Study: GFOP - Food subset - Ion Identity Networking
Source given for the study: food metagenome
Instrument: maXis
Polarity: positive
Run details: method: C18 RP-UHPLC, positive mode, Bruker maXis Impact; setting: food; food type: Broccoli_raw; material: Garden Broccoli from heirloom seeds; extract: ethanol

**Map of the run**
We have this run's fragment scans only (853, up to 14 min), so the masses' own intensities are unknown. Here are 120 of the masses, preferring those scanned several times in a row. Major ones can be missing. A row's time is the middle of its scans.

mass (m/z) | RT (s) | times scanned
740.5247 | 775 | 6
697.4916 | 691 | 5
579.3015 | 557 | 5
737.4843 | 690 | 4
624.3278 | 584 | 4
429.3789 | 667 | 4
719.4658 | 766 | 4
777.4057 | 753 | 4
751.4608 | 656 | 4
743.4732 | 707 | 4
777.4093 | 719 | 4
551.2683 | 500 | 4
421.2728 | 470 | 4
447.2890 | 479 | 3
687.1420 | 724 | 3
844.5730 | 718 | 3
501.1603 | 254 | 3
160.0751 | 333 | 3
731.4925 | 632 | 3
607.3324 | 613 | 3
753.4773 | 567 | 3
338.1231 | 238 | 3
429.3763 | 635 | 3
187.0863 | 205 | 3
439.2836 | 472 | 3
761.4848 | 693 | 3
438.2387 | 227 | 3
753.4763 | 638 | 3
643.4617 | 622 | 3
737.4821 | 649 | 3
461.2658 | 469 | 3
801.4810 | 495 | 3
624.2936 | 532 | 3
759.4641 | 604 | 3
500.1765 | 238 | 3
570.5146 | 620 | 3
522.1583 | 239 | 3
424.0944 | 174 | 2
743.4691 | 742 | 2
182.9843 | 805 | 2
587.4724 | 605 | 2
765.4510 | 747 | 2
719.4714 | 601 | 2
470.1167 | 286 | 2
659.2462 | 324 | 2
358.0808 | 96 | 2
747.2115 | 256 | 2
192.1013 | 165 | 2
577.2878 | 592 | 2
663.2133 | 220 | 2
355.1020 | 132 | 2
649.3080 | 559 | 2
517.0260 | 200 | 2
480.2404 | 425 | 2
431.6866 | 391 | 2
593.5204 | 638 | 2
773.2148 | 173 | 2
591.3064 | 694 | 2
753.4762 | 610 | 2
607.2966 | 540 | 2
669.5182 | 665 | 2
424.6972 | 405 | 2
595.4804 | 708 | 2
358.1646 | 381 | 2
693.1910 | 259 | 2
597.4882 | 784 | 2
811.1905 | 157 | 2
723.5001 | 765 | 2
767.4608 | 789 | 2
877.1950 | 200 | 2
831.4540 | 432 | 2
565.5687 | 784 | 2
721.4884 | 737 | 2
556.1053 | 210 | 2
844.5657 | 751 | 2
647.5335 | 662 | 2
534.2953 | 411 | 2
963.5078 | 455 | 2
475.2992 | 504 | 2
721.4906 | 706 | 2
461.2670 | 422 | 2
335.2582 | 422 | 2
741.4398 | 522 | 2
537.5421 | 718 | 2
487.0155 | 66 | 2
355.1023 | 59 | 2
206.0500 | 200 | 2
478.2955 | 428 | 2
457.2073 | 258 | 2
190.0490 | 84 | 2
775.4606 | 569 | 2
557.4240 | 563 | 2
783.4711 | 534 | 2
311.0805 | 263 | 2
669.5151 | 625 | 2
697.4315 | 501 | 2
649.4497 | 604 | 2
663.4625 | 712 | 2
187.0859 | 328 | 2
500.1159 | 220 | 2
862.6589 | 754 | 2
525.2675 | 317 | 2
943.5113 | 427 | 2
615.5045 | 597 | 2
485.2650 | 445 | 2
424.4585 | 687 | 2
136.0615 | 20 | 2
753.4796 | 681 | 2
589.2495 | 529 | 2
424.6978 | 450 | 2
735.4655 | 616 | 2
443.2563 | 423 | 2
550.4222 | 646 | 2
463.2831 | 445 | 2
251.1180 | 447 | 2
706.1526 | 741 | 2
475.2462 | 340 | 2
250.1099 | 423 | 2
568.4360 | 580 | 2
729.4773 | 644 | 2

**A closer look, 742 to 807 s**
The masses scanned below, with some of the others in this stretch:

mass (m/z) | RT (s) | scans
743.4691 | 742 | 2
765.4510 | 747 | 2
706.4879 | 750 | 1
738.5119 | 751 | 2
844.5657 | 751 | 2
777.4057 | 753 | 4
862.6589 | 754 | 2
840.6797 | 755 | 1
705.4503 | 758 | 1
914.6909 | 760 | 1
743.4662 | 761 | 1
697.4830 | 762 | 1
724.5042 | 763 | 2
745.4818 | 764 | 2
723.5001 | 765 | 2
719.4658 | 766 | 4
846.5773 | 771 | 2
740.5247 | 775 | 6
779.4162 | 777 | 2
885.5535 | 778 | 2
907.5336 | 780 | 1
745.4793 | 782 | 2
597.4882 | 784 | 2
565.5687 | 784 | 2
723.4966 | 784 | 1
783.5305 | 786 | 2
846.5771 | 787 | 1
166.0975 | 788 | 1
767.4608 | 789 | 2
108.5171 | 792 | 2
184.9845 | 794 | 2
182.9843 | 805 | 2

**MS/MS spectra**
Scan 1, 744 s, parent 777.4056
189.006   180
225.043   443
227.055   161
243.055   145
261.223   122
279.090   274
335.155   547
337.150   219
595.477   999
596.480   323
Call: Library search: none. No formula scored well.

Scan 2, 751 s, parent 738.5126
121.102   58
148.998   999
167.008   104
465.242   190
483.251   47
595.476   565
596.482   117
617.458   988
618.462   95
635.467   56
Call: Best ion formula, uncertain: C41H73NO8P+. (p = 0.84).
Peaks: 121.102 C9H13+; 465.242 C25H38O6P+; 483.251 C25H40O7P+; 595.476 C39H63O4+; 617.458 C34H66O7P+

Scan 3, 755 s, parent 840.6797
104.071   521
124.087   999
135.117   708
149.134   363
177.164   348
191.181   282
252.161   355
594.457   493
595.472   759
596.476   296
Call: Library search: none. No formula scored well. Low-mass fragments fit 135.117 C10H15+, 104.071 C4H10NO2+.

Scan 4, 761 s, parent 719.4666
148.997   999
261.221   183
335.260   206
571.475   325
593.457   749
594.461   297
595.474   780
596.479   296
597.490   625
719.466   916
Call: Best ion formula, uncertain: C39H69NaO8P+. (p = 0.68).
Peaks: 148.997 C2H7NaO4P+; 261.221 C18H29O+; 335.260 C21H35O3+; 571.475 C37H63O4+; 595.474 C37H64NaO4+; 597.490 C37H66NaO4+; 719.466 precursor

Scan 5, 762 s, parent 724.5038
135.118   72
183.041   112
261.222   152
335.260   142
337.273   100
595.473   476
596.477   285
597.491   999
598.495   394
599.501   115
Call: Best ion formula, uncertain: C41H72O8P+. The selected precursor is its M+1 isotope peak. (p = 0.66)

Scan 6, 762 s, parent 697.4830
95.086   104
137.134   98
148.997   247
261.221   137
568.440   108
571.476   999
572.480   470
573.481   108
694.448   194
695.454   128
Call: Tentatively CCC=CCC=CCC=CCCCCCCCC(=O)OC(COC(=O)CCCCCCCC=CCCCCCC)COP(=O)(O)OCC or a related isomer (C39H69O8P, [M+H]+). (p = 0.52). Class: Glycerophospholipids.
Peaks: 95.086 C7H11+; 137.134 C10H17+; 261.221 C18H29O+; 571.476 C37H63O4+
Structure candidates for C39H69O8P [M+H]+, most likely first: CCC=CCC=CCC=CCCCCCCCC(=O)OC(COC(=O)CCCCCCCC=CCCCCCC)COP(=O)(O)OCC (21%); CCC=CCC=CCC=CCCCCCCCC(=O)OCC(COP(=O)(O)OCC)OC(=O)CCCCCCCC=CCCCCCC (in silico) (5%); not listed (74%)

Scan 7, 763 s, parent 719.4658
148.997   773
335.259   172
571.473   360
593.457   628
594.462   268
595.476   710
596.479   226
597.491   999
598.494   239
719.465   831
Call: Appears at about the same time as scan 6, and together they fit one molecule, C39H69O8P, as [M+H]+ there and [M+Na]+ here. That would make the ion C39H69NaO8P+.

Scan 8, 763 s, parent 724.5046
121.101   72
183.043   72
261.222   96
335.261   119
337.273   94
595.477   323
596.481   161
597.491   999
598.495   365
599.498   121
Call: Ion C41H72O8P+, likely [M+H]+ of C41H71O8P; structure open. The selected precursor is its M+1 isotope peak. (p = 0.71)

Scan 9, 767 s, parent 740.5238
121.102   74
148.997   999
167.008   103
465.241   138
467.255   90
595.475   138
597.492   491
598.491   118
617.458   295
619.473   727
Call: Best ion formula, uncertain: C41H75NO8P+. (p = 0.88). Class: Glycerophospholipids.
Peaks: 121.102 C9H13+; 467.255 C25H40O6P+; 595.475 C39H63O4+; 597.492 C39H65O4+; 598.491 C35H69NO4P+; 617.458 C34H66O7P+; 619.473 C34H68O7P+

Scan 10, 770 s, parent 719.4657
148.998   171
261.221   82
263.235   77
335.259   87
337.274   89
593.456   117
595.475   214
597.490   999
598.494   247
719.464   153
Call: Elutes with scan 6, and together they fit one molecule, C39H69O8P, as [M+H]+ there and [M+Na]+ here. That would make the ion C39H69NaO8P+.
Peaks: 148.998 C2H7NaO4P+; 335.259 C21H35O3+; 597.490 C37H66NaO4+; 719.464 precursor

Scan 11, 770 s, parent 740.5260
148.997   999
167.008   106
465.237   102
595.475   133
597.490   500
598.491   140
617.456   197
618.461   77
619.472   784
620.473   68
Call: Best ion formula, uncertain: C41H75NO8P+. Another ion of the same compound would help confirm this. (p = 0.64).
Peaks: 595.475 C39H63O4+; 617.456 C34H66O7P+; 619.472 C34H68O7P+

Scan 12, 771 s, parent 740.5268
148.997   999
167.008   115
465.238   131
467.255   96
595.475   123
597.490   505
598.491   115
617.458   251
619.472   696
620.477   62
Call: Best ion formula, uncertain: C41H75NO8P+. Another ion of the same compound would help confirm this. (p = 0.56).
Peaks: 467.255 C25H40O6P+; 595.475 C39H63O4+; 617.458 C34H66O7P+; 619.472 C34H68O7P+

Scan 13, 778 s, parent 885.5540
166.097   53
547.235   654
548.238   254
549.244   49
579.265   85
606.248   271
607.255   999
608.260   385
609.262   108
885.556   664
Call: Ion C55H73N4O6+, likely [M+H]+ of C55H72N4O6; structure open. (p = 0.90). Class: Tetrapyrroles and derivatives.
Peaks: 166.097 C8H12N3O+; 547.235 C33H31N4O4+; 579.265 C34H35N4O5+; 607.255 C35H35N4O6+; 885.556 precursor

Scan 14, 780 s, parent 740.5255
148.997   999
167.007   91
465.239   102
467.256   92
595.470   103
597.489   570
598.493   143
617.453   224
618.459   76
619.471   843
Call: Ion C41H75NO8P+, likely [M+NH4]+ of C41H71O8P; structure open. (p = 0.83). Class: Glycerophospholipids. Another ion of the same compound would help confirm this.
Peaks: 467.256 C25H40O6P+; 617.453 C34H66O7P+; 619.471 C34H68O7P+

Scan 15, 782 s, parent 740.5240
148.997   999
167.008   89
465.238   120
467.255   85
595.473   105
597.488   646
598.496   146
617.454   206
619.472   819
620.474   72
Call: Ion C41H75NO8P+, likely [M+NH4]+ of C41H71O8P; structure open. (p = 0.85). Class: Glycerophospholipids. Another ion of the same compound would help confirm this.
Peaks: 467.255 C25H40O6P+; 598.496 C35H69NO4P+; 617.454 C34H66O7P+; 619.472 C34H68O7P+

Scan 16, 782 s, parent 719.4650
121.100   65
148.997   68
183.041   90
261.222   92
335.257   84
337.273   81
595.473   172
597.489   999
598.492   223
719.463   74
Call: This mass peaks at the same time as that of scan 6, and the two masses fit one molecule, C39H69O8P, as [M+H]+ there and [M+Na]+ here. That would make the ion C39H69NaO8P+.
Peaks: 121.100 C9H13+; 148.997 C2H7NaO4P+; 261.222 C18H29O+; 595.473 C37H64NaO4+; 597.489 C37H66NaO4+; 719.463 precursor

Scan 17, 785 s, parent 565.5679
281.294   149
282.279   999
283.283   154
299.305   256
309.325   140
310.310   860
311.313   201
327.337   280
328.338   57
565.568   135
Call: [M+H]+ of C36H72N2O2; probably N-[2-(hexadecanoylamino)ethyl]octadecanamide, CCCCCCCCCCCCCCCCCC(=O)NCCNC(=O)CCCCCCCCCCCCCCC or a near isomer. (p = 0.73).
Peaks: 281.294 C18H37N2+; 282.279 C18H36NO+; 299.305 C18H39N2O+; 309.325 C20H41N2+; 310.310 C20H40NO+; 327.337 C20H43N2O+; 565.568 precursor

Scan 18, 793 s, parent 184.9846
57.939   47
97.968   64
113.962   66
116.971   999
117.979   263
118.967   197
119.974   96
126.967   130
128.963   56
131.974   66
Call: Likely inorganic or metal-containing ion. (p = 0.80)

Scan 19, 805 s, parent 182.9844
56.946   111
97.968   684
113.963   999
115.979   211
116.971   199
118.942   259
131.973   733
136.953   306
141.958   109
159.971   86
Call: Likely inorganic or metal-containing ion. (p = 0.80)

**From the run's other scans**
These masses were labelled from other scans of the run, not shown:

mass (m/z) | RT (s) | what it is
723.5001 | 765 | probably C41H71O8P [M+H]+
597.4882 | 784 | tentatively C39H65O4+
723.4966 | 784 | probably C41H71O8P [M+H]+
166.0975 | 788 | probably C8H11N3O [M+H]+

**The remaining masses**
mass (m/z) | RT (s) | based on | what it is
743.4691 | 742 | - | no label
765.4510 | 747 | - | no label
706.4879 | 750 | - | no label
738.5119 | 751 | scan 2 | tentatively C41H73NO8P+
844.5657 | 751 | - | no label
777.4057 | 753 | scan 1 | no label
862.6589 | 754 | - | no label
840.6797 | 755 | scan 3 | no label
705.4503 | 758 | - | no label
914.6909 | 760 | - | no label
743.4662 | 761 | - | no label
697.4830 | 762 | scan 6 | tentatively CCC=CCC=CCC=CCCCCCCCC(=O)OC(COC(=O)CCCCCCCC=CCCCCCC)COP(=O)(O)OCC or an isomer, C39H69O8P [M+H]+
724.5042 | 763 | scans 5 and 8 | perhaps an isotope peak of C41H72O8P+
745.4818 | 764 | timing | probably [M+Na]+ of the molecule that gives 723.5001 (C41H71O8P)
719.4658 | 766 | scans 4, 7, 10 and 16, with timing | probably [M+Na]+ of the molecule that gives 697.4830 (C39H69O8P)
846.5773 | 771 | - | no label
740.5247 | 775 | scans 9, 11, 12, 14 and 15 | probably C41H71O8P [M+NH4]+
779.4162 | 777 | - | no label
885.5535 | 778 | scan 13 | probably C55H72N4O6 [M+H]+
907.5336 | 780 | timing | probably [M+Na]+ of the molecule that gives 885.5535 (C55H72N4O6)
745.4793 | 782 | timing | probably [M+Na]+ of the molecule that gives 723.4966 (C41H71O8P)
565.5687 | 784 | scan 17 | likely N-[2-(hexadecanoylamino)ethyl]octadecanamide or an isomer, C36H72N2O2 [M+H]+, usually a lab contaminant
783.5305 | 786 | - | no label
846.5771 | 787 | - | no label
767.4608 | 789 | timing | probably [M+2Na-H]+ of the molecule that gives 723.4966 (C41H71O8P)
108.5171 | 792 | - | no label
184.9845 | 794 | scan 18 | probably an inorganic or metal-containing ion
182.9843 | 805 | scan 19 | probably an inorganic or metal-containing ion

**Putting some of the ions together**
- At 762 s, 2 masses probably come from one molecule, tentatively CCC=CCC=CCC=CCCCCCCCC(=O)OC(COC(=O)CCCCCCCC=CCCCCCC)COP(=O)(O)OCC or an isomer (C39H69O8P): 697.4830 [M+H]+ and 719.4658 [M+Na]+.
- At 765 s, 2 masses probably come from one molecule, C41H71O8P: 723.5001 [M+H]+ and 745.4818 [M+Na]+.
- At 778 s, 2 masses probably come from one molecule, C55H72N4O6: 885.5535 [M+H]+ and 907.5336 [M+Na]+.
- At 784 s, 3 masses probably come from one molecule, C41H71O8P: 723.4966 [M+H]+, 745.4793 [M+Na]+ and 767.4608 [M+2Na-H]+.